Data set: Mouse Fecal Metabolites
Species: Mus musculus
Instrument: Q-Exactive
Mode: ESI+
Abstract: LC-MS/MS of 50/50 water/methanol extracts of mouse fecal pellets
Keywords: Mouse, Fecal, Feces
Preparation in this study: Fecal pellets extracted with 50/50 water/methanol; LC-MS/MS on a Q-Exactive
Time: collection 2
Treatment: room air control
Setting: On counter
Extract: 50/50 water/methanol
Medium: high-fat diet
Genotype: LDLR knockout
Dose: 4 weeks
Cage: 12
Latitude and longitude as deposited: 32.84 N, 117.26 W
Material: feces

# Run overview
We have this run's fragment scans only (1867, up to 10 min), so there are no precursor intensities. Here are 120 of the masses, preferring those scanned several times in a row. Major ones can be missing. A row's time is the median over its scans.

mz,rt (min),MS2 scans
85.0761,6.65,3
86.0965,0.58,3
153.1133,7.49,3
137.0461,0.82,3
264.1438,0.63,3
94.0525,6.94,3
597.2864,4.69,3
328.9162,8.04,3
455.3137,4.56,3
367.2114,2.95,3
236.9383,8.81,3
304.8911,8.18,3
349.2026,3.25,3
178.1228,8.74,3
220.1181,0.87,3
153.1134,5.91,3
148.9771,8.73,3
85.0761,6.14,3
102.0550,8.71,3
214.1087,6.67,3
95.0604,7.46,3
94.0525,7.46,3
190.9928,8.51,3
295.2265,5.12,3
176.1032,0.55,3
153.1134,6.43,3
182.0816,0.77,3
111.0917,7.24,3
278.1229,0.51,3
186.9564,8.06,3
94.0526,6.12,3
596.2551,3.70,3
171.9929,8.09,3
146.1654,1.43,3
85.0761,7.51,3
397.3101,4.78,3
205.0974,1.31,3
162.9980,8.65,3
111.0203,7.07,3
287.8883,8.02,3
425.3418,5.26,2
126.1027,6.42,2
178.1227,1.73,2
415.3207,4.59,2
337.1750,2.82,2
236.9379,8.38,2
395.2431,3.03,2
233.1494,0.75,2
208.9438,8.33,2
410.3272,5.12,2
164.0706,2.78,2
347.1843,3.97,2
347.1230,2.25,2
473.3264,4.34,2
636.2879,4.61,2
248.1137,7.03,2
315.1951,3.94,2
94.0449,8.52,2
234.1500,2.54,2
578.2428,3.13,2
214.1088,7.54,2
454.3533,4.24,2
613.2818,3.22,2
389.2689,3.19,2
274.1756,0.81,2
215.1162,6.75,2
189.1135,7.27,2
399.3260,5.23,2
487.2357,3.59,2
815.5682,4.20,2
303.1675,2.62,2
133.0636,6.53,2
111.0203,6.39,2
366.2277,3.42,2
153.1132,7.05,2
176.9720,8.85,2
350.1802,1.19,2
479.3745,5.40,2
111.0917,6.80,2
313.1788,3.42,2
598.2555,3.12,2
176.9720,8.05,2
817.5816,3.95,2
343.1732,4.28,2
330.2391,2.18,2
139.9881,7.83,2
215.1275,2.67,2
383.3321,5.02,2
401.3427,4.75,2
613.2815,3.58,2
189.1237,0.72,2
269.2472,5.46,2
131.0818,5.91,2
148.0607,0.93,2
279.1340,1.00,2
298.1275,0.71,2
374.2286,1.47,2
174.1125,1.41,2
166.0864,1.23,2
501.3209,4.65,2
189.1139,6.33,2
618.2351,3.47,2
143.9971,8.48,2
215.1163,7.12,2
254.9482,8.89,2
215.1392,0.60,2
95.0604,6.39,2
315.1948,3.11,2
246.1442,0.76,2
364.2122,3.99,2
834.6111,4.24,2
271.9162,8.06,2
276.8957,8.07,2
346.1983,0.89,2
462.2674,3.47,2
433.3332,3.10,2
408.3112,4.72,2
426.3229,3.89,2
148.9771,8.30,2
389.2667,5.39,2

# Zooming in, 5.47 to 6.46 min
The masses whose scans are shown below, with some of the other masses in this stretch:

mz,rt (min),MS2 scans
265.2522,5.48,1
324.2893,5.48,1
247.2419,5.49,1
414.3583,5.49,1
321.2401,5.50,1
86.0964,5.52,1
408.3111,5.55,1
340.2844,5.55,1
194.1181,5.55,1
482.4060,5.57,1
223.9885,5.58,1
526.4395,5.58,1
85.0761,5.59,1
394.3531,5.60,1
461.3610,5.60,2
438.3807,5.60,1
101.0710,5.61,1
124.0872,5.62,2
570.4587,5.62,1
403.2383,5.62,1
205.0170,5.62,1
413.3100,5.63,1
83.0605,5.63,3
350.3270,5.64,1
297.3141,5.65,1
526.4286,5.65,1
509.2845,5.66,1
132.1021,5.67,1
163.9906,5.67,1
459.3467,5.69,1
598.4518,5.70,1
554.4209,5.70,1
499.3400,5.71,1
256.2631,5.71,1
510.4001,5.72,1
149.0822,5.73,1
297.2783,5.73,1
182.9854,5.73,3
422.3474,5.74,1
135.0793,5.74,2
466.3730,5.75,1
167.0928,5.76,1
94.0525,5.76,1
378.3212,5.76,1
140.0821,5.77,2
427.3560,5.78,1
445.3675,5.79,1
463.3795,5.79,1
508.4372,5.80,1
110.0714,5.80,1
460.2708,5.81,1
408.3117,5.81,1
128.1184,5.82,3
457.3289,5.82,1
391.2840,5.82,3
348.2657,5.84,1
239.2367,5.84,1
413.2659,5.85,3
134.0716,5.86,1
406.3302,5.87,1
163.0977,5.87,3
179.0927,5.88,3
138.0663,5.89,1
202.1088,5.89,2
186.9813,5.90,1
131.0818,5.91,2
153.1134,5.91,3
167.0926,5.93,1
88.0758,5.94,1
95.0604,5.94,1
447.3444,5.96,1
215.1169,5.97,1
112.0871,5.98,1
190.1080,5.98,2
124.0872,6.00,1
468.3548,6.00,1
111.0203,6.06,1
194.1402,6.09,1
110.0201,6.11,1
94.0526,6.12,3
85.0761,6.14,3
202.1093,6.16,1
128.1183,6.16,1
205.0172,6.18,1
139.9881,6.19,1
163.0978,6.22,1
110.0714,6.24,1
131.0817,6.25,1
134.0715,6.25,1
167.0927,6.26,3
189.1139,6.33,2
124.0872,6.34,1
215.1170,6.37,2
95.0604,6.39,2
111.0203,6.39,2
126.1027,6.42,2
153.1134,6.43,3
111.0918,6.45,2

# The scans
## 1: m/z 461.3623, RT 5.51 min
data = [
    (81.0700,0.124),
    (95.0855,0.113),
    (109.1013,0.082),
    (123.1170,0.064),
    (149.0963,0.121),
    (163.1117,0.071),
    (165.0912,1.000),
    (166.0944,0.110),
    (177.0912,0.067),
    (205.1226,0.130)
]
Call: Ion formula C29H49O4+; adduct and structure open. Estimated probability 1.00. Class: Prenol lipids.
Assigned peaks: 205.1226 C13H17O2+ | 177.0912 C11H13O2+ | 165.0912 C10H13O2+ | 163.1117 C11H15O+ | 149.0963 C10H13O+ | 123.1170 C9H15+ | 109.1013 C8H13+ | 95.0855 C7H11+ | 81.0700 C6H9+

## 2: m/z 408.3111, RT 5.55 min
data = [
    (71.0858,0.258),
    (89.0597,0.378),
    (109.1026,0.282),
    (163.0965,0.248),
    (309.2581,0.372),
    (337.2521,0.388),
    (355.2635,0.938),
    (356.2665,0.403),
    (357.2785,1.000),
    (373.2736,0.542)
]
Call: Ion formula C24H42NO4+; adduct and structure open. Estimated probability 1.00. Class: Steroids and steroid derivatives.
Assigned peaks: 373.2736 C24H37O3+ loss of H2O + NH3 | 355.2635 C24H35O2+ loss of 2 H2O + NH3 | 337.2521 C24H33O+ | 309.2581 C23H33+ | 163.0965 C7H15O4+ | 71.0858 C5H11+

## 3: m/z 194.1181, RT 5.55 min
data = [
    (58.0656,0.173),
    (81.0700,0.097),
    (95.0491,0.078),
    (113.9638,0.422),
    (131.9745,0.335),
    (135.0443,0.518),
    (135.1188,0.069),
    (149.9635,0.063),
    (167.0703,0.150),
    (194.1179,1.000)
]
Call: Tentatively (4-carboxyphenyl)methyl-trimethylazanium, C[N+](C)(C)Cc1ccc(C(=O)O)cc1 (C11H16NO2, [M]+).

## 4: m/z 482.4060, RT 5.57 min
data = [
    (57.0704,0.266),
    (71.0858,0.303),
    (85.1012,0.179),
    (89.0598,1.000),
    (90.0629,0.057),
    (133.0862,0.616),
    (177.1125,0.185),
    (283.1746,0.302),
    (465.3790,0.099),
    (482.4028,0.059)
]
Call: C25H56NO7+; most likely C25H52O7 as [M+NH4]+. No structure assigned. Estimated probability 0.86. Class: Organooxygen compounds.
Assigned peaks: 482.4028 C25H56NO7+ (precursor) | 465.3790 C25H53O7+ loss of NH3 | 283.1746 C12H27O7+ loss of C13H29N | 85.1012 C6H13+ | 71.0858 C5H11+ | 57.0704 C4H9+
Chance of each structure for C25H52O7 [M+NH4]+: CCCCCCCCCCCCCOCCOCCOCCOCCOCCOCCO 0.28 | CCCCCCCCCCCC(C)OCCOCCOCCOCCOCCOCCO (in silico) 0.06 | none of these 0.66

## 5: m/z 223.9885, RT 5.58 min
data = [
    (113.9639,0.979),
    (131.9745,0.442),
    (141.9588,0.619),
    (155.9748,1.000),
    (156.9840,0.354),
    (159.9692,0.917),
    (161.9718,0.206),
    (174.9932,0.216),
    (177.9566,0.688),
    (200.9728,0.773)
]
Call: Likely inorganic or metal-containing ion. Estimated probability 0.80.

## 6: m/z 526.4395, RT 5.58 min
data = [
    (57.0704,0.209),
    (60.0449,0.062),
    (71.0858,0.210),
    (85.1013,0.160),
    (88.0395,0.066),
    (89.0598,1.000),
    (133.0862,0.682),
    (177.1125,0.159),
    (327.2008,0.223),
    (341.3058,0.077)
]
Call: By mass alone: 89.0598 C4H9O2+, 88.0395 C3H6NO2+, 85.1013 C6H13+, 71.0858 C5H11+, 60.0449 C2H6NO+, 57.0704 C4H9+. Often a marker: 89.0598 (polyethylene glycol unit); isomers are possible.

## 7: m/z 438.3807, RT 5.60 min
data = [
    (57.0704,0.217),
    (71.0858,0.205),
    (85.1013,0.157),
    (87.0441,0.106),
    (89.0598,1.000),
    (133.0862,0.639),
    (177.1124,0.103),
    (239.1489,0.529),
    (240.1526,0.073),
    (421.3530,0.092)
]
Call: C23H52NO6+; most likely C23H48O6 as [M+NH4]+. No structure assigned. Estimated probability 0.88. Class: Organooxygen compounds.
Assigned peaks: 421.3530 C23H49O6+ loss of NH3 | 239.1489 C10H23O6+ loss of C13H29N | 87.0441 C4H7O2+ | 85.1013 C6H13+ | 71.0858 C5H11+ | 57.0704 C4H9+
Chance of each structure for C23H48O6 [M+NH4]+: 2-[2-[2-[2-(2-tridecoxyethoxy)ethoxy]ethoxy]ethoxy]ethanol, CCCCCCCCCCCCCOCCOCCOCCOCCOCCO 0.13 | CCCCCCCCCCCC(C)OCCOCCOCCOCCOCCO (in silico) 0.08 | CCCCCCCC(CCCCC)OCCOCCOCCOCCOCCO 0.03 | none of these 0.76

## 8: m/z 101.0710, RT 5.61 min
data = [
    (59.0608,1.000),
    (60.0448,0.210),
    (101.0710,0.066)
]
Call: C4H9N2O+; most likely C4H8N2O as [M+H]+. No structure assigned. Estimated probability 0.79.
Assigned peaks: 101.0710 C4H9N2O+ (precursor) | 60.0448 C2H6NO+ loss of C2H3N | 59.0608 C2H7N2+ loss of C2H2O
Chance of each structure for C4H8N2O [M+H]+: N-(1-aminoethenyl)acetamide, C=C(N)NC(C)=O 0.19 | N-(methyliminomethyl)acetamide, CN=CNC(C)=O 0.07 | none of these 0.74

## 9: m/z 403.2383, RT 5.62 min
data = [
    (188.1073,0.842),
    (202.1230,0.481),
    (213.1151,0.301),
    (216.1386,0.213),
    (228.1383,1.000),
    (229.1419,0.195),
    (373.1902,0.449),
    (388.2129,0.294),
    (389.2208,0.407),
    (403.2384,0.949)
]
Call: Ranked ion formulas (unconfirmed): C26H31N2O2+, score 0.53. If right, neutral C26H30N2O2, [M+H]+. Under C26H31N2O2+: assigned ions: 389.2208 C25H29N2O2+, 373.1902 C24H25N2O2+, 228.1383 C15H18NO+, 216.1386 C14H18NO+, 202.1230 C13H16NO+, 188.1073 C12H14NO+.

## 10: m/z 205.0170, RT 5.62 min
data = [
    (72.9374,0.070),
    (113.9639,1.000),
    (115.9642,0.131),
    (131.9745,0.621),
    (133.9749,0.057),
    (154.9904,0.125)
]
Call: Likely inorganic or metal-containing ion. Estimated probability 0.80.

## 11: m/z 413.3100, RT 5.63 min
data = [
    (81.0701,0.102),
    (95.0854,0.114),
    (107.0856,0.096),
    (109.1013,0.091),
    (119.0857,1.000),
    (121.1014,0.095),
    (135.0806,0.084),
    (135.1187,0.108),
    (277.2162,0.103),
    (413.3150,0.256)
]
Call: By mass alone: 121.1014 C9H13+, 119.0857 C9H11+, 109.1013 C8H13+, 107.0856 C8H11+, 95.0854 C7H11+, 81.0701 C6H9+.

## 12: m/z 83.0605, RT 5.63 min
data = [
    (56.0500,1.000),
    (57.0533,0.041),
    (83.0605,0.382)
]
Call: C4H7N2+; most likely C4H6N2 as [M+H]+. No structure assigned. Estimated probability 0.95.
Assigned peaks: 83.0605 C4H7N2+ (precursor) | 56.0500 C3H6N+ loss of HCN
Chance of each structure for C4H6N2 [M+H]+: Fomepizole, Cc1cn[nH]c1 0.39 | 4-methylimidazole, Cc1cnc[nH]1 0.09 | none of these 0.52

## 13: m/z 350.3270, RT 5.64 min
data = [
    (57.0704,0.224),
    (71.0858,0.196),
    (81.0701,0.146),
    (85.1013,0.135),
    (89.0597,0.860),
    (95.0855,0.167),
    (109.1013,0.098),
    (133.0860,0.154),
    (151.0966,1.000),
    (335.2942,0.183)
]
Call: [M+NH4]+ of C19H40O4; a weak lead is 2-[2-(2-tridecoxyethoxy)ethoxy]ethanol, CCCCCCCCCCCCCOCCOCCOCCO or something close to it. Estimated probability 0.55. Class: Organooxygen compounds.
Assigned peaks: 151.0966 C6H15O4+ loss of C13H29N | 109.1013 C8H13+ | 95.0855 C7H11+ | 85.1013 C6H13+ | 81.0701 C6H9+ | 71.0858 C5H11+ | 57.0704 C4H9+

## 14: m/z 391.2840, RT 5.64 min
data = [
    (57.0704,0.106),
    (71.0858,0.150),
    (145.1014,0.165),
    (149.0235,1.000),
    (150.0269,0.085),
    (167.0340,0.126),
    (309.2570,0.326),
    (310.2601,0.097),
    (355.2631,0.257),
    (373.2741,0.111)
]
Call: Likely 12-Ketolithocholic acid, CC(CCC(=O)O)C1CCC2C3CCC4CC(O)CCC4(C)C3CC(=O)C12C or a close isomer (C24H38O4, [M+H]+). Estimated probability 0.76. Class: Steroids and steroid derivatives.
Assigned peaks: 373.2741 C24H37O3+ loss of H2O | 355.2631 C24H35O2+ loss of 2 H2O | 309.2570 C23H33+ | 167.0340 C8H7O4+ | 149.0235 C8H5O3+ | 145.1014 C11H13+ | 71.0858 C5H11+ | 57.0704 C4H9+
Chance of each structure for C24H38O4 [M+H]+: 12-Ketolithocholic acid, CC(CCC(=O)O)C1CCC2C3CCC4CC(O)CCC4(C)C3CC(=O)C12C 0.29 | 3beta-Hydroxy-11-oxo-5beta-cholan-24-oic Acid, CC(CCC(=O)O)C1CCC2C3CCC4CC(O)CCC4(C)C3C(=O)CC12C 0.12 | 3alpha,7beta-Dihydroxy-5beta-chol-22-en-24-oic Acid, CC(C=CC(=O)O)C1CCC2C3C(O)CC4CC(O)CCC4(C)C3CCC12C 0.06 | 7beta-Hydroxy-12-oxo-5beta-cholan-24-oic Acid, CC(CCC(=O)O)C1CCC2C3C(O)CC4CCCCC4(C)C3CC(=O)C12C 0.05 | none of these 0.48

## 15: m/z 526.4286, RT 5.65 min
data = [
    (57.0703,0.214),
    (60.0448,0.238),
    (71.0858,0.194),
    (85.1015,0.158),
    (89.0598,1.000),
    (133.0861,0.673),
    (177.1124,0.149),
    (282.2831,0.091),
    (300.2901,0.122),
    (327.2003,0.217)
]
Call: Best ion formula, uncertain: C27H60NO8+. Estimated probability 0.82. Class: Organooxygen compounds. This scan alone may not settle the call.
Assigned peaks: 327.2003 C14H31O8+ loss of C13H29N | 85.1015 C6H13+ | 71.0858 C5H11+ | 57.0703 C4H9+

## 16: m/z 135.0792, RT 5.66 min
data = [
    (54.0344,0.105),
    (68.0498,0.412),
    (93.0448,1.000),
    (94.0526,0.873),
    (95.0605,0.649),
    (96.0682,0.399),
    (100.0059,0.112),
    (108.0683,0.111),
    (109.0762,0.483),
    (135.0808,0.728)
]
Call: Neutral losses: HCN to 108.0683. By mass alone: 95.0605 C5H7N2+, 93.0448 C5H5N2+, 68.0498 C4H6N+.

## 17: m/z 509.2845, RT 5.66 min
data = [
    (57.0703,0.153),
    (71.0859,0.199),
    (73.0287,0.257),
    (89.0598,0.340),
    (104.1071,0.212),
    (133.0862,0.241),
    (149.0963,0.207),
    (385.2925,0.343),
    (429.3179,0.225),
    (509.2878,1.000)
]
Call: Neutral losses: HPO3 to 429.3179. By mass alone: 104.1071 C5H14NO+, 89.0598 C4H9O2+, 73.0287 C3H5O2+, 71.0859 C5H11+, 57.0703 C4H9+. Often a marker: 104.1071 (choline), 89.0598 (polyethylene glycol unit); isomers are possible. Ranked ion formulas (unconfirmed): C26H41N2O8+, score 0.15.

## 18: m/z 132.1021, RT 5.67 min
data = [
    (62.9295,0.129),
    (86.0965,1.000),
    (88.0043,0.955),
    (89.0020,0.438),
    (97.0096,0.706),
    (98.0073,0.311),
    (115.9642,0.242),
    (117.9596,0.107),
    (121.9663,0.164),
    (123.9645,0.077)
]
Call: [M+H]+ of C6H13NO2; a weak lead is Leucine, CC(C)CC(N)C(=O)O or something close to it. Some main peaks are unassigned, so the spectrum may be mixed.

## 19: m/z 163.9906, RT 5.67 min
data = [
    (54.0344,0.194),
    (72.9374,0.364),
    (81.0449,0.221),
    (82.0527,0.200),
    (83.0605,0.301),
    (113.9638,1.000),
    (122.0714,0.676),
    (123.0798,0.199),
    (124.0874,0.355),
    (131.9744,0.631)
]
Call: Reads as iron adduct ion (FeC5H6N3+). This scan alone may not settle the call. Estimated probability 0.81.

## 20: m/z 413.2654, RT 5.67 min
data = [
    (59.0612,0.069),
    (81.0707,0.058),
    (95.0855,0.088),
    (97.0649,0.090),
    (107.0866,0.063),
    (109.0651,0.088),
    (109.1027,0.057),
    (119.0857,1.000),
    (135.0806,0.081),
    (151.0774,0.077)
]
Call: By mass alone: 119.0857 C9H11+, 107.0866 C8H11+, 95.0855 C7H11+, 81.0707 C6H9+, 59.0612 C2H7N2+.

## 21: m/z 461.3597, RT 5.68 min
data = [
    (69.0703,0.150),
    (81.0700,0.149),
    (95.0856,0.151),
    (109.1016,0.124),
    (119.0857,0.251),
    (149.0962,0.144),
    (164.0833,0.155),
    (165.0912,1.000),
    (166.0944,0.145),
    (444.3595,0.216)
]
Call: Ion formula C29H49O4+; adduct and structure open. Estimated probability 0.97. Class: Prenol lipids. This scan alone may not settle the call.
Assigned peaks: 444.3595 C29H48O3+• | 165.0912 C10H13O2+ | 164.0833 C10H12O2+• | 149.0962 C10H13O+ | 119.0857 C9H11+ | 109.1016 C8H13+ | 95.0856 C7H11+ | 81.0700 C6H9+ | 69.0703 C5H9+
Chance of each structure for C29H48O4 [M+H]+: 13'-carboxy-alpha-tocopherol, Cc1c(C)c2c(c(C)c1O)CCC(C)(CCCC(C)CCCC(C)CCCC(C)C(=O)O)O2 0.26 | none of these 0.74

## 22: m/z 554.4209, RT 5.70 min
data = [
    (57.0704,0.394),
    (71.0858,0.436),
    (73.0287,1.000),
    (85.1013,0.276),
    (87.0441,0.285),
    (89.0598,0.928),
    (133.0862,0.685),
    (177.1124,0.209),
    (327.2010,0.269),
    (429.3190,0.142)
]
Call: By mass alone: 89.0598 C4H9O2+, 87.0441 C4H7O2+, 85.1013 C6H13+, 73.0287 C3H5O2+, 71.0858 C5H11+, 57.0704 C4H9+. Often a marker: 89.0598 (polyethylene glycol unit); isomers are possible.

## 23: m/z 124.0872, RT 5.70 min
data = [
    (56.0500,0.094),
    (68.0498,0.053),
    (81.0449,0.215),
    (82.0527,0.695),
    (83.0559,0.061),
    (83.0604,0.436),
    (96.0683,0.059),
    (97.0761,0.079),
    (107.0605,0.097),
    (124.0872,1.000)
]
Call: Ion formula C6H10N3+; adduct and structure open. Estimated probability 1.00.
Assigned peaks: 124.0872 C6H10N3+ (precursor) | 107.0605 C6H7N2+ loss of NH3 | 97.0761 C5H9N2+ loss of HCN | 83.0604 C4H7N2+ loss of C2H3N | 81.0449 C4H5N2+ loss of C2H5N | 68.0498 C4H6N+ loss of C2H4N2 | 56.0500 C3H6N+ loss of C3H4N2

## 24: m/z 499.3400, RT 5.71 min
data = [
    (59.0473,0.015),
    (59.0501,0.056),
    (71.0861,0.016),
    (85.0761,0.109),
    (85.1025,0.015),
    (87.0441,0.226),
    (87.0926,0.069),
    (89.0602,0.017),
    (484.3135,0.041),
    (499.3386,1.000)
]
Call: By mass alone: 89.0602 C4H9O2+, 87.0926 C4H11N2+, 87.0441 C4H7O2+, 85.0761 C4H9N2+, 71.0861 C5H11+, 59.0501 C3H7O+.

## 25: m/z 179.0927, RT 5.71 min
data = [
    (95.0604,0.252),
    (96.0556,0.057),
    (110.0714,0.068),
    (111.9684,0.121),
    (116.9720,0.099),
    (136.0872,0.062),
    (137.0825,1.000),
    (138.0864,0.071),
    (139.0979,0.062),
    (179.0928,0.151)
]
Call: C8H11N4O+; most likely C8H10N4O as [M+H]+. No structure assigned. Estimated probability 0.84.
Assigned peaks: 179.0928 C8H11N4O+ (precursor) | 137.0825 C6H9N4+ loss of C2H2O | 136.0872 C7H10N3+ loss of HNCO | 110.0714 C5H8N3+ loss of C3H3NO | 96.0556 C4H6N3+ loss of C4H5NO | 95.0604 C5H7N2+ loss of C3H4N2O

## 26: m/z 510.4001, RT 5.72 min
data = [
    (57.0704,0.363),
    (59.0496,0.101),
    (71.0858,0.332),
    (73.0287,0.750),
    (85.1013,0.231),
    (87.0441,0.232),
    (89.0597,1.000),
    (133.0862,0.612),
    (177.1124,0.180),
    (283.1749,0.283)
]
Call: C26H56NO8+; most likely C26H52O8 as [M+NH4]+. No structure assigned. Estimated probability 0.88.
Assigned peaks: 283.1749 C12H27O7+ | 177.1124 C8H17O4+ | 133.0862 C6H13O3+ | 89.0597 C4H9O2+ | 87.0441 C4H7O2+ | 85.1013 C6H13+ | 73.0287 C3H5O2+ | 71.0858 C5H11+ | 59.0496 C3H7O+ | 57.0704 C4H9+

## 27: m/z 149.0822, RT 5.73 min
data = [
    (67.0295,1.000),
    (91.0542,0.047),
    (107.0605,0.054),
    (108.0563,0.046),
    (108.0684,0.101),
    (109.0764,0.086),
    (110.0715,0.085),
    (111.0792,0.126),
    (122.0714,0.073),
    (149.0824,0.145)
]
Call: C7H9N4+; most likely C7H8N4 as [M+H]+. No structure assigned. Estimated probability 0.79.
Assigned peaks: 149.0824 C7H9N4+ (precursor) | 122.0714 C6H8N3+ loss of HCN | 110.0715 C5H8N3+ loss of C2HN | 109.0764 C6H9N2+ loss of CN2 | 108.0684 C6H8N2+• | 108.0563 C5H6N3+ loss of C2H3N | 107.0605 C6H7N2+ loss of CH2N2 | 67.0295 C3H3N2+ loss of C4H6N2
Chance of each structure for C7H8N4 [M+H]+: (2,6-dimethylpyrimidin-4-yl)cyanamide, Cc1cc(NC#N)nc(C)n1 0.40 | (4,6-Dimethylpyrimidin-2-yl)cyanamide, Cc1cc(C)nc(NC#N)n1 0.14 | 5,7-dimethyl-[1,2,4]triazolo[1,5-a]pyrimidine, Cc1cc(C)n2ncnc2n1 0.10 | none of these 0.36

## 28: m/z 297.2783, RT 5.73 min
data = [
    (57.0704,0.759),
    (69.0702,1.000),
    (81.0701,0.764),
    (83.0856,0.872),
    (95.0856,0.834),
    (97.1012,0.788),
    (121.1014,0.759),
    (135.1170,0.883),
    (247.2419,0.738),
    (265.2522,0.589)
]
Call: A weak lead: FA 18:1 methyl ester, C19H36O2, [M+H]+. Estimated probability 0.65.
Assigned peaks: 265.2522 C18H33O+ loss of CH4O | 247.2419 C18H31+ | 135.1170 C10H15+ | 121.1014 C9H13+ | 97.1012 C7H13+ | 95.0856 C7H11+ | 83.0856 C6H11+ | 81.0701 C6H9+ | 69.0702 C5H9+ | 57.0704 C4H9+

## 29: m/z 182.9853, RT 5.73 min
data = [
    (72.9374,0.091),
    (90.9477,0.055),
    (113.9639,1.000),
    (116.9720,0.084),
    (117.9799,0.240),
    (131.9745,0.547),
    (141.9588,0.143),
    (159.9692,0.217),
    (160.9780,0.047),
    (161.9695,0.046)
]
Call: Likely inorganic or metal-containing ion. Estimated probability 0.80.

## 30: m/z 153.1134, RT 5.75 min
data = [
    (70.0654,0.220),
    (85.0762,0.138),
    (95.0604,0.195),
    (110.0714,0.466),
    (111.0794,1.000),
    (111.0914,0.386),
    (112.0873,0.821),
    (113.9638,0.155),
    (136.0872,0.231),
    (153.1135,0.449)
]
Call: Ion formula C7H13N4+; adduct and structure open. Estimated probability 1.00.
Assigned peaks: 153.1135 C7H13N4+ (precursor) | 136.0872 C7H10N3+ loss of NH3 | 112.0873 C5H10N3+ loss of C2H3N | 111.0914 C6H11N2+ loss of CH2N2 | 110.0714 C5H8N3+ loss of C2H5N | 95.0604 C5H7N2+ loss of C2H6N2 | 85.0762 C4H9N2+ loss of C3H4N2 | 70.0654 C4H8N+ loss of C3H5N3

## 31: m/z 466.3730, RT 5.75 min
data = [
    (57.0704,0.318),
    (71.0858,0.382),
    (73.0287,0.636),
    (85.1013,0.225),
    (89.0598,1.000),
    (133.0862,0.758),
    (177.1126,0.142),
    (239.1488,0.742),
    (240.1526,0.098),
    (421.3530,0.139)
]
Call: C24H52NO7+; most likely C24H48O7 as [M+NH4]+. No structure assigned. Estimated probability 0.84. Class: Carboxylic acids and derivatives. This scan alone may not settle the call.
Assigned peaks: 421.3530 C23H49O6+ loss of CH3NO | 239.1488 C10H23O6+ | 85.1013 C6H13+ | 73.0287 C3H5O2+ | 71.0858 C5H11+ | 57.0704 C4H9+
Chance of each structure for C24H48O7 [M+NH4]+: CCCCCCCCCCCCCC(=O)OCCOCCOCCOCCOCCO 0.06 | CCCCCCCCCCCCCOCCOCCOCCOCCOCCOC=O (in silico) 0.05 | CCCCCCCCCCCCOCCOCCOCCOCCOCCOC(C)=O 0.03 | none of these 0.86

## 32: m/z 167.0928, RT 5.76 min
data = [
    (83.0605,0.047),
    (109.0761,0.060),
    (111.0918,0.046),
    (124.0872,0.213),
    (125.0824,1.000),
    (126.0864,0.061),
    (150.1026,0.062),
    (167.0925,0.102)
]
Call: C7H11N4O+; most likely C7H10N4O as [M+H]+. No structure assigned. Estimated probability 0.95. Class: Organonitrogen compounds.
Assigned peaks: 167.0925 C7H11N4O+ (precursor) | 125.0824 C5H9N4+ loss of C2H2O | 124.0872 C6H10N3+ loss of HNCO | 111.0918 C6H11N2+ loss of CN2O | 109.0761 C6H9N2+ loss of CH2N2O | 83.0605 C4H7N2+ loss of C3H4N2O
Chance of each structure for C7H10N4O [M+H]+: CC(=O)Nc1nc(C)nc(C)n1 (in silico) 0.06 | CC(=O)Nc1nnc(C)c(C)n1 (in silico) 0.05 | N-[6-(methylamino)pyrimidin-4-yl]acetamide, CNc1cc(NC(C)=O)ncn1 0.04 | none of these 0.85

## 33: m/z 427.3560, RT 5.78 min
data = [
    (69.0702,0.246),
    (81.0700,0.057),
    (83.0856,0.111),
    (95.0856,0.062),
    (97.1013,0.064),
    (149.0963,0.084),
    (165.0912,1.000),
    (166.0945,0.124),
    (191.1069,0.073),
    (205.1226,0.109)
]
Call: C29H47O2+; most likely C29H46O2 as [M+H]+. No structure assigned. Estimated probability 0.84. Class: Prenol lipids.
Assigned peaks: 205.1226 C13H17O2+ | 191.1069 C12H15O2+ | 165.0912 C10H13O2+ | 149.0963 C10H13O+ | 97.1013 C7H13+ | 95.0856 C7H11+ | 83.0856 C6H11+ | 81.0700 C6H9+ | 69.0702 C5H9+
Chance of each structure for C29H46O2 [M+H]+: CC(C)=CCCC(C)=CCCC(C)CCCC1(C)CCc2c(C)c(O)c(C)c(C)c2O1 0.49 | none of these 0.51

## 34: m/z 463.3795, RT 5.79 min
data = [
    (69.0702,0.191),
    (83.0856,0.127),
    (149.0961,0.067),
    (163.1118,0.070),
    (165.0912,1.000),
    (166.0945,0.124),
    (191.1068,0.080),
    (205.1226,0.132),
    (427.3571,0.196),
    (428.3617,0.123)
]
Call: [M+H]+ of C29H50O4; a weak lead is Cc1c(C)c2c(c(C)c1O)CCC(C)(CCCC(C)CCCC(C)(O)CCCC(C)(C)O)O2 or something close to it. Estimated probability 0.51. Class: Prenol lipids.
Assigned peaks: 427.3571 C29H47O2+ loss of 2 H2O | 205.1226 C13H17O2+ | 191.1068 C12H15O2+ | 165.0912 C10H13O2+ | 163.1118 C11H15O+ | 149.0961 C10H13O+ | 83.0856 C6H11+ | 69.0702 C5H9+
Chance of each structure for C29H50O4 [M+H]+: Cc1c(C)c2c(c(C)c1O)CCC(C)(CCCC(C)CCCC(C)(O)CCCC(C)(C)O)O2 0.15 | Cc1c(C)c2c(c(C)c1O)CCC(C)(CCCC(C)CC(O)CC(C)CCCC(C)(C)O)O2 0.05 | none of these 0.80

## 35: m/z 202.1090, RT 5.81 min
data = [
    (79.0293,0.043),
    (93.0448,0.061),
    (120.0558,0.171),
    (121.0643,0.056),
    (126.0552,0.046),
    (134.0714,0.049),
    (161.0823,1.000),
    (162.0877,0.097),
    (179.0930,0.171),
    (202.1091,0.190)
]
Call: Ion formula C10H12N5+; adduct and structure open. Estimated probability 0.99.
Assigned peaks: 202.1091 C10H12N5+ (precursor) | 161.0823 C8H9N4+ loss of C2H3N | 134.0714 C7H8N3+ loss of C3H4N2 | 120.0558 C6H6N3+ loss of C4H6N2 | 93.0448 C5H5N2+ loss of C5H7N3 | 79.0293 C4H3N2+ loss of C6H9N3

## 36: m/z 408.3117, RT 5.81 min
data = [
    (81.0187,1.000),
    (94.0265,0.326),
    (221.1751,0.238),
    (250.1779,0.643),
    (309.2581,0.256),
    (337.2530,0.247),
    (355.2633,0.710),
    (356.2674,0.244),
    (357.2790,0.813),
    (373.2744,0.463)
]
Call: [M+NH4]+ of C24H38O4: 12-Ketolithocholic acid, CC(CCC(=O)O)C1CCC2C3CCC4CC(O)CCC4(C)C3CC(=O)C12C, or an isomer much like it. Estimated probability 0.93. Class: Steroids and steroid derivatives.
Assigned peaks: 373.2744 C24H37O3+ loss of H2O + NH3 | 355.2633 C24H35O2+ loss of 2 H2O + NH3 | 337.2530 C24H33O+ | 309.2581 C23H33+ | 221.1751 C11H25O4+ loss of C13H17N
Chance of each structure for C24H38O4 [M+NH4]+: 12-Ketolithocholic acid, CC(CCC(=O)O)C1CCC2C3CCC4CC(O)CCC4(C)C3CC(=O)C12C 0.42 | 7alpha-hydroxy-3-oxo-5beta-cholan-24-oate, CC(CCC(=O)O)C1CCC2C3C(O)CC4CC(=O)CCC4(C)C3CCC12C 0.26 | CC(CCC(=O)O)C1CCC2C3CC(=O)C4CC(O)CCC4(C)C3CCC12C 0.08 | 3beta-Hydroxy-11-oxo-5beta-cholan-24-oic Acid, CC(CCC(=O)O)C1CCC2C3CCC4CC(O)CCC4(C)C3C(=O)CC12C 0.06 | 7beta-Hydroxy-12-oxo-5beta-cholan-24-oic Acid, CC(CCC(=O)O)C1CCC2C3C(O)CC4CCCCC4(C)C3CC(=O)C12C 0.04 | none of these 0.14

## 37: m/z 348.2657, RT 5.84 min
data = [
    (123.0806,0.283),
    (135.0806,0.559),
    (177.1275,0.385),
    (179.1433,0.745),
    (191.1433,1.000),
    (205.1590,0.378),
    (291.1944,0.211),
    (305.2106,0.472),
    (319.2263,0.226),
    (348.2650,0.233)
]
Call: Not annotated.

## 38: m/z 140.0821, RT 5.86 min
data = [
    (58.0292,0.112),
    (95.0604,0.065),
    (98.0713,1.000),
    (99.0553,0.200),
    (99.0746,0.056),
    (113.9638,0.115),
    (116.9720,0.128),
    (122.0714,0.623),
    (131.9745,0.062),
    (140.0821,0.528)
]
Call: Ion formula C6H10N3O+; adduct and structure open. Estimated probability 0.99.
Assigned peaks: 140.0821 C6H10N3O+ (precursor) | 122.0714 C6H8N3+ loss of H2O | 99.0553 C4H7N2O+ loss of C2H3N | 98.0713 C4H8N3+ loss of C2H2O | 95.0604 C5H7N2+ loss of CH3NO | 58.0292 C2H4NO+ loss of C4H6N2

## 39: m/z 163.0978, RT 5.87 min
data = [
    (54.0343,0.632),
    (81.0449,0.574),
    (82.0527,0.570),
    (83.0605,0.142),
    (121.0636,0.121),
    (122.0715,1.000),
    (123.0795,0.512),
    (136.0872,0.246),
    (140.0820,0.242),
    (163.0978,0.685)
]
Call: Ion formula C8H11N4+; adduct and structure open. Estimated probability 1.00.
Assigned peaks: 163.0978 C8H11N4+ (precursor) | 136.0872 C7H10N3+ loss of HCN | 123.0795 C6H9N3+• | 122.0715 C6H8N3+ loss of C2H3N | 121.0636 C6H7N3+• | 83.0605 C4H7N2+ loss of C4H4N2 | 81.0449 C4H5N2+ loss of C4H6N2 | 54.0343 C3H4N+ loss of C5H7N3

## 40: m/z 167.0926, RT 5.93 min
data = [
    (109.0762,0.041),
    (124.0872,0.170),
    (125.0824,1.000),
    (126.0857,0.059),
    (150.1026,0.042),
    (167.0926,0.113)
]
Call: C7H11N4O+; most likely C7H10N4O as [M+H]+. No structure assigned. Estimated probability 0.95. Class: Organonitrogen compounds.
Assigned peaks: 167.0926 C7H11N4O+ (precursor) | 125.0824 C5H9N4+ loss of C2H2O | 124.0872 C6H10N3+ loss of HNCO | 109.0762 C6H9N2+ loss of CH2N2O
Chance of each structure for C7H10N4O [M+H]+: CC(=O)Nc1nc(C)nc(C)n1 (in silico) 0.06 | CC(=O)Nc1nnc(C)c(C)n1 (in silico) 0.05 | N-[6-(methylamino)pyrimidin-4-yl]acetamide, CNc1cc(NC(C)=O)ncn1 0.04 | none of these 0.85

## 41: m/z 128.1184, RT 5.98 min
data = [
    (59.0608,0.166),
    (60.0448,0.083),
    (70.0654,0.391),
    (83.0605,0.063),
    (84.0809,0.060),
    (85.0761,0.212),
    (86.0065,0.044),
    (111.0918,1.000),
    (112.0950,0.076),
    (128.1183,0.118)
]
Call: Ion formula C6H14N3+; adduct and structure open. Estimated probability 1.00.
Assigned peaks: 128.1183 C6H14N3+ (precursor) | 111.0918 C6H11N2+ loss of NH3 | 85.0761 C4H9N2+ loss of C2H5N | 84.0809 C5H10N+ loss of CH4N2 | 83.0605 C4H7N2+ loss of C2H7N | 70.0654 C4H8N+ loss of C2H6N2 | 59.0608 C2H7N2+ loss of C4H7N
Chance of each structure for C6H13N3 [M+H]+: 2-(2-methyl-4,5-dihydroimidazol-1-yl)ethanamine, CC1=NCCN1CCN 0.10 | none of these 0.90

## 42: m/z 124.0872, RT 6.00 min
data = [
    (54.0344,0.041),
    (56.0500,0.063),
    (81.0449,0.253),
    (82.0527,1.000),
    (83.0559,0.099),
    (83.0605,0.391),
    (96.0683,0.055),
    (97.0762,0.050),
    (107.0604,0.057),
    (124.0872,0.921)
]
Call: Ion formula C6H10N3+; adduct and structure open. Estimated probability 1.00.
Assigned peaks: 124.0872 C6H10N3+ (precursor) | 107.0604 C6H7N2+ loss of NH3 | 97.0762 C5H9N2+ loss of HCN | 83.0605 C4H7N2+ loss of C2H3N | 81.0449 C4H5N2+ loss of C2H5N | 56.0500 C3H6N+ loss of C3H4N2 | 54.0344 C3H4N+ loss of C3H6N2

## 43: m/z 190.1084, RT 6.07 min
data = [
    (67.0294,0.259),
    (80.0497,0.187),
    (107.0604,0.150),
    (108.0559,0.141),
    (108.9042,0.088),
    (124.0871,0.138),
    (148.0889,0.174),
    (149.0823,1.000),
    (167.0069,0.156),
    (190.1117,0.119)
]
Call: Ion formula C9H12N5+; adduct and structure open. Estimated probability 0.99.
Assigned peaks: 149.0823 C7H9N4+ loss of C2H3N | 124.0871 C6H10N3+ loss of C3H2N2 | 108.0559 C5H6N3+ loss of C4H6N2 | 107.0604 C6H7N2+ loss of C3H5N3 | 80.0497 C5H6N+ loss of C4H6N4 | 67.0294 C3H3N2+ loss of C6H9N3

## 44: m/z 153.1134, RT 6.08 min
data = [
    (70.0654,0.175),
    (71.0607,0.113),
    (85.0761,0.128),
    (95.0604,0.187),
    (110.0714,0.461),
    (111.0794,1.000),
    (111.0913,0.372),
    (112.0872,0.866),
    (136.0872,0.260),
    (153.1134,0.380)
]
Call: Ion formula C7H13N4+; adduct and structure open. Estimated probability 1.00.
Assigned peaks: 153.1134 C7H13N4+ (precursor) | 136.0872 C7H10N3+ loss of NH3 | 112.0872 C5H10N3+ loss of C2H3N | 111.0913 C6H11N2+ loss of CH2N2 | 110.0714 C5H8N3+ loss of C2H5N | 95.0604 C5H7N2+ loss of C2H6N2 | 85.0761 C4H9N2+ loss of C3H4N2 | 71.0607 C3H7N2+ loss of C4H6N2 | 70.0654 C4H8N+ loss of C3H5N3

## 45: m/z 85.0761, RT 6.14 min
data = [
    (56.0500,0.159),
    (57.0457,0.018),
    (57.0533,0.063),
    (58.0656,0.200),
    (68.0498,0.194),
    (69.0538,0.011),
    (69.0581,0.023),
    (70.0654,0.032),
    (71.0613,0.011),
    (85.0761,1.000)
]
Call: Ion formula C4H9N2+; adduct and structure open. Estimated probability 0.92.
Assigned peaks: 85.0761 C4H9N2+ (precursor) | 71.0613 C3H7N2+ loss of CH2 | 68.0498 C4H6N+ loss of NH3 | 58.0656 C3H8N+ loss of HCN | 57.0457 C2H5N2+ loss of C2H4 | 56.0500 C3H6N+ loss of CH3N

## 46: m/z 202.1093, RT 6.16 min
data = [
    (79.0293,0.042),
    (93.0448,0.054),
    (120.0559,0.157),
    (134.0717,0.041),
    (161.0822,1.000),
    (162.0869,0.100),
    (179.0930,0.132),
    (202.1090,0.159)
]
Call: Ion formula C10H12N5+; adduct and structure open. Estimated probability 0.99.
Assigned peaks: 202.1090 C10H12N5+ (precursor) | 161.0822 C8H9N4+ loss of C2H3N | 134.0717 C7H8N3+ loss of C3H4N2 | 120.0559 C6H6N3+ loss of C4H6N2 | 93.0448 C5H5N2+ loss of C5H7N3 | 79.0293 C4H3N2+ loss of C6H9N3

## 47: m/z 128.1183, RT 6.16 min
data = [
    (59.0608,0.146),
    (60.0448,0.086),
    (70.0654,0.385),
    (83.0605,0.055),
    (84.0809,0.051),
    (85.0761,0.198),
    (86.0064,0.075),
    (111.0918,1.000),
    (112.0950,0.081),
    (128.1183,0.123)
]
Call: Ion formula C6H14N3+; adduct and structure open. Estimated probability 1.00.
Assigned peaks: 128.1183 C6H14N3+ (precursor) | 111.0918 C6H11N2+ loss of NH3 | 85.0761 C4H9N2+ loss of C2H5N | 84.0809 C5H10N+ loss of CH4N2 | 83.0605 C4H7N2+ loss of C2H7N | 70.0654 C4H8N+ loss of C2H6N2 | 59.0608 C2H7N2+ loss of C4H7N
Chance of each structure for C6H13N3 [M+H]+: 2-(2-methyl-4,5-dihydroimidazol-1-yl)ethanamine, CC1=NCCN1CCN 0.10 | none of these 0.90

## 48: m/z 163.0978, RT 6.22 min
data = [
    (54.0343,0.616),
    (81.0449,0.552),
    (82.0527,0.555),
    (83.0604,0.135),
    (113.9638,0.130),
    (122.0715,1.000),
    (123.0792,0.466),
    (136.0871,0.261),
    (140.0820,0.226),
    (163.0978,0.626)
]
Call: Ion formula C8H11N4+; adduct and structure open. Estimated probability 1.00.
Assigned peaks: 163.0978 C8H11N4+ (precursor) | 136.0871 C7H10N3+ loss of HCN | 123.0792 C6H9N3+• | 122.0715 C6H8N3+ loss of C2H3N | 83.0604 C4H7N2+ loss of C4H4N2 | 81.0449 C4H5N2+ loss of C4H6N2 | 54.0343 C3H4N+ loss of C5H7N3

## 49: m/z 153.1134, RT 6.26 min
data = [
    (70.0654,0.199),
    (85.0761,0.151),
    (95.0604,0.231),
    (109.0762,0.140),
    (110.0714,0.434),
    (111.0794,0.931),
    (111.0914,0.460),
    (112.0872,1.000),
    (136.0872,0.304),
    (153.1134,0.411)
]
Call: Ion formula C7H13N4+; adduct and structure open. Estimated probability 1.00.
Assigned peaks: 153.1134 C7H13N4+ (precursor) | 136.0872 C7H10N3+ loss of NH3 | 112.0872 C5H10N3+ loss of C2H3N | 111.0914 C6H11N2+ loss of CH2N2 | 110.0714 C5H8N3+ loss of C2H5N | 109.0762 C6H9N2+ loss of CH4N2 | 95.0604 C5H7N2+ loss of C2H6N2 | 85.0761 C4H9N2+ loss of C3H4N2 | 70.0654 C4H8N+ loss of C3H5N3

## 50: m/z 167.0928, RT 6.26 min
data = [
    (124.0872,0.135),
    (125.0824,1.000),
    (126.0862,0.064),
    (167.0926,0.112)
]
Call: C7H11N4O+; most likely C7H10N4O as [M+H]+. No structure assigned. Estimated probability 0.95. Class: Organonitrogen compounds.
Assigned peaks: 167.0926 C7H11N4O+ (precursor) | 125.0824 C5H9N4+ loss of C2H2O | 124.0872 C6H10N3+ loss of HNCO
Chance of each structure for C7H10N4O [M+H]+: CC(=O)Nc1nc(C)nc(C)n1 (in silico) 0.06 | CC(=O)Nc1nnc(C)c(C)n1 (in silico) 0.05 | N-[6-(methylamino)pyrimidin-4-yl]acetamide, CNc1cc(NC(C)=O)ncn1 0.04 | none of these 0.85

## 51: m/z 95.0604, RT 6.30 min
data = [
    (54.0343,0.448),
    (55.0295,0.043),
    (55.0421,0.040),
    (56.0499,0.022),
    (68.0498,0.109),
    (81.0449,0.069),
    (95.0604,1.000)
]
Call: Ion formula C5H7N2+; adduct and structure open. Estimated probability 0.92.
Assigned peaks: 95.0604 C5H7N2+ (precursor) | 81.0449 C4H5N2+ loss of CH2 | 68.0498 C4H6N+ loss of HCN | 56.0499 C3H6N+ loss of C2HN | 55.0295 C2H3N2+ loss of C3H4 | 54.0343 C3H4N+ loss of C2H3N

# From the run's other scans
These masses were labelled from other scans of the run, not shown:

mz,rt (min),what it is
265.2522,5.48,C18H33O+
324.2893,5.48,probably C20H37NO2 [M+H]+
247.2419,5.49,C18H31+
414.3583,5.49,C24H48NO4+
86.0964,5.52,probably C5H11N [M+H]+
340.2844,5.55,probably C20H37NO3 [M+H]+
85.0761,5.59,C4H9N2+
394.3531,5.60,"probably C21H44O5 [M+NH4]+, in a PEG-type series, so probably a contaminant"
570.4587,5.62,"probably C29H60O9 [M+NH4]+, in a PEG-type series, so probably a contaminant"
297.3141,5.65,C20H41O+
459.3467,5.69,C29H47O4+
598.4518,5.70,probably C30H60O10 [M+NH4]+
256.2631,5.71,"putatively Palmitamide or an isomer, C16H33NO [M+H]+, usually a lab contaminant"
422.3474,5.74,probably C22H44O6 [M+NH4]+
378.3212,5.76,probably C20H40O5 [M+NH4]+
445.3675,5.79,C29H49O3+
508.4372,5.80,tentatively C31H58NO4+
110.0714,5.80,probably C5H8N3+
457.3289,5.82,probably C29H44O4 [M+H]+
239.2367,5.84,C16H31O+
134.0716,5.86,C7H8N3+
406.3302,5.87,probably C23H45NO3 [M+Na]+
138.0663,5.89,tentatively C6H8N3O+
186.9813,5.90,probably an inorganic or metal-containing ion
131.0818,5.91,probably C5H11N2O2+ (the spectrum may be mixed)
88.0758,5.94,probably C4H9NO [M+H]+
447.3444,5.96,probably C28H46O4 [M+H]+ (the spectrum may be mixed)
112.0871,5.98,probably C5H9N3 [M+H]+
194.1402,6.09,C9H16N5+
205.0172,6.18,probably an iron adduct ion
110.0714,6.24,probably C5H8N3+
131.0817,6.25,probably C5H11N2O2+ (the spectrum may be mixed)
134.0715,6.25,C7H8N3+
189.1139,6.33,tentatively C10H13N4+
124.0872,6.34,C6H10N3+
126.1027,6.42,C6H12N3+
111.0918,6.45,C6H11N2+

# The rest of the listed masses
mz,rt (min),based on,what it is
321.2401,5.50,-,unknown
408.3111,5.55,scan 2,C24H42NO4+
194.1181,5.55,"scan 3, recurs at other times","tentatively (4-carboxyphenyl)methyl-trimethylazanium, C11H16NO2 [M]+, usually a lab contaminant (perhaps background, or a peak's tail)"
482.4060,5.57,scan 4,"probably C25H52O7 [M+NH4]+, in a PEG-type series, so probably a contaminant"
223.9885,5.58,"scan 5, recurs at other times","probably an inorganic or metal-containing ion (perhaps background, or a peak's tail)"
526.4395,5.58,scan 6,unknown
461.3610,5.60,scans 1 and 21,C29H49O4+
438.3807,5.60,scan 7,"probably C23H48O6 [M+NH4]+, in a PEG-type series, so probably a contaminant"
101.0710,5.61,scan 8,probably C4H8N2O [M+H]+
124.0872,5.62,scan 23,C6H10N3+
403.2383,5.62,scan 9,unknown
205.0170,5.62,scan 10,probably an inorganic or metal-containing ion
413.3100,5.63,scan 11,unknown
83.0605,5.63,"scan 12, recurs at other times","probably C4H6N2 [M+H]+ (perhaps background, or a peak's tail)"
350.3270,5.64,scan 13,"tentatively 2-[2-(2-tridecoxyethoxy)ethoxy]ethanol or an isomer, C19H40O4 [M+NH4]+, usually a lab contaminant"
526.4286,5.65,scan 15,"tentatively C27H60NO8+, in a PEG-type series, so probably a contaminant"
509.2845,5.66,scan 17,unknown
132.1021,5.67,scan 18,"tentatively Leucine or an isomer, C6H13NO2 [M+H]+ (the spectrum may be mixed)"
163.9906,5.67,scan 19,probably an iron adduct ion
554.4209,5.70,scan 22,unknown
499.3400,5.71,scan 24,unknown
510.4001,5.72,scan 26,probably C26H52O8 [M+NH4]+
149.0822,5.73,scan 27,probably C7H8N4 [M+H]+
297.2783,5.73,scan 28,"tentatively FA 18:1 methyl ester, C19H36O2 [M+H]+"
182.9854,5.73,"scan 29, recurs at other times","probably an inorganic or metal-containing ion (perhaps background, or a peak's tail)"
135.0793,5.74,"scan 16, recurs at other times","unknown (perhaps background, or a peak's tail)"
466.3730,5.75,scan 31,probably C24H48O7 [M+NH4]+
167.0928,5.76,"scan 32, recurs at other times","probably C7H10N4O [M+H]+ (perhaps background, or a peak's tail)"
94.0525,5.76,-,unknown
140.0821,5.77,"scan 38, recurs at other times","C6H10N3O+ (perhaps background, or a peak's tail)"
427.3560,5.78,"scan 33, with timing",probably [M+H-2H2O]+ of the molecule that gives 463.3795 (C29H50O4)
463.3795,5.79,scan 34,"tentatively Cc1c(C)c2c(c(C)c1O)CCC(C)(CCCC(C)CCCC(C)(O)CCCC(C)(C)O)O2 or an isomer, C29H50O4 [M+H]+"
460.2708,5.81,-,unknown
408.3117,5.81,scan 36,"12-Ketolithocholic acid or an isomer, C24H38O4 [M+NH4]+"
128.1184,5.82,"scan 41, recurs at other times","C6H14N3+ (perhaps background, or a peak's tail)"
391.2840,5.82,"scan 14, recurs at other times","likely 12-Ketolithocholic acid or an isomer, C24H38O4 [M+H]+ (perhaps background, or a peak's tail)"
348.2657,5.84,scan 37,unknown
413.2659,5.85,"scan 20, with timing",probably [M+Na]+ of the molecule that gives 408.3117 (12-Ketolithocholic acid or an isomer)
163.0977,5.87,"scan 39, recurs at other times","C8H11N4+ (perhaps background, or a peak's tail)"
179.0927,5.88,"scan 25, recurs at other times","probably C8H10N4O [M+H]+ (perhaps background, or a peak's tail)"
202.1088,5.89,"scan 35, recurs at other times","C10H12N5+ (perhaps background, or a peak's tail)"
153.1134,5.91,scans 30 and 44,C7H13N4+
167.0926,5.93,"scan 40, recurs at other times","probably C7H10N4O [M+H]+ (perhaps background, or a peak's tail)"
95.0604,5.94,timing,probably [M+H-NH3]+ of the molecule that gives 112.0871 (C5H9N3)
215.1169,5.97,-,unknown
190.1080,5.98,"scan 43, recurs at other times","C9H12N5+ (perhaps background, or a peak's tail)"
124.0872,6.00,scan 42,C6H10N3+
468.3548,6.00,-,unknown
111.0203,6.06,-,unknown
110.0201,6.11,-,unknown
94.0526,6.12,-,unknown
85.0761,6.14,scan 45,C4H9N2+
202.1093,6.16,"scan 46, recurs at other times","C10H12N5+ (perhaps background, or a peak's tail)"
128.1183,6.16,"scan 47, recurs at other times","C6H14N3+ (perhaps background, or a peak's tail)"
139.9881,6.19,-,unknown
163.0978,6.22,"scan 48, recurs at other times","C8H11N4+ (perhaps background, or a peak's tail)"
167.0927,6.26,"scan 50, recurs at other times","probably C7H10N4O [M+H]+ (perhaps background, or a peak's tail)"
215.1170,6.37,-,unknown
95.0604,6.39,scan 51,C5H7N2+
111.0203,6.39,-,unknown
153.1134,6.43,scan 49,C7H13N4+

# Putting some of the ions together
- At 5.79 min, 2 masses probably come from one molecule, tentatively Cc1c(C)c2c(c(C)c1O)CCC(C)(CCCC(C)CCCC(C)(O)CCCC(C)(C)O)O2 or an isomer (C29H50O4): 463.3795 [M+H]+ and 427.3560 [M+H-2H2O]+.
- At 5.81 min, 2 masses probably come from one molecule, 12-Ketolithocholic acid or an isomer (C24H38O4): 408.3117 [M+NH4]+ and 413.2659 [M+Na]+.
- At 5.98 min, 2 masses probably come from one molecule, C5H9N3: 112.0871 [M+H]+ and 95.0604 [M+H-NH3]+.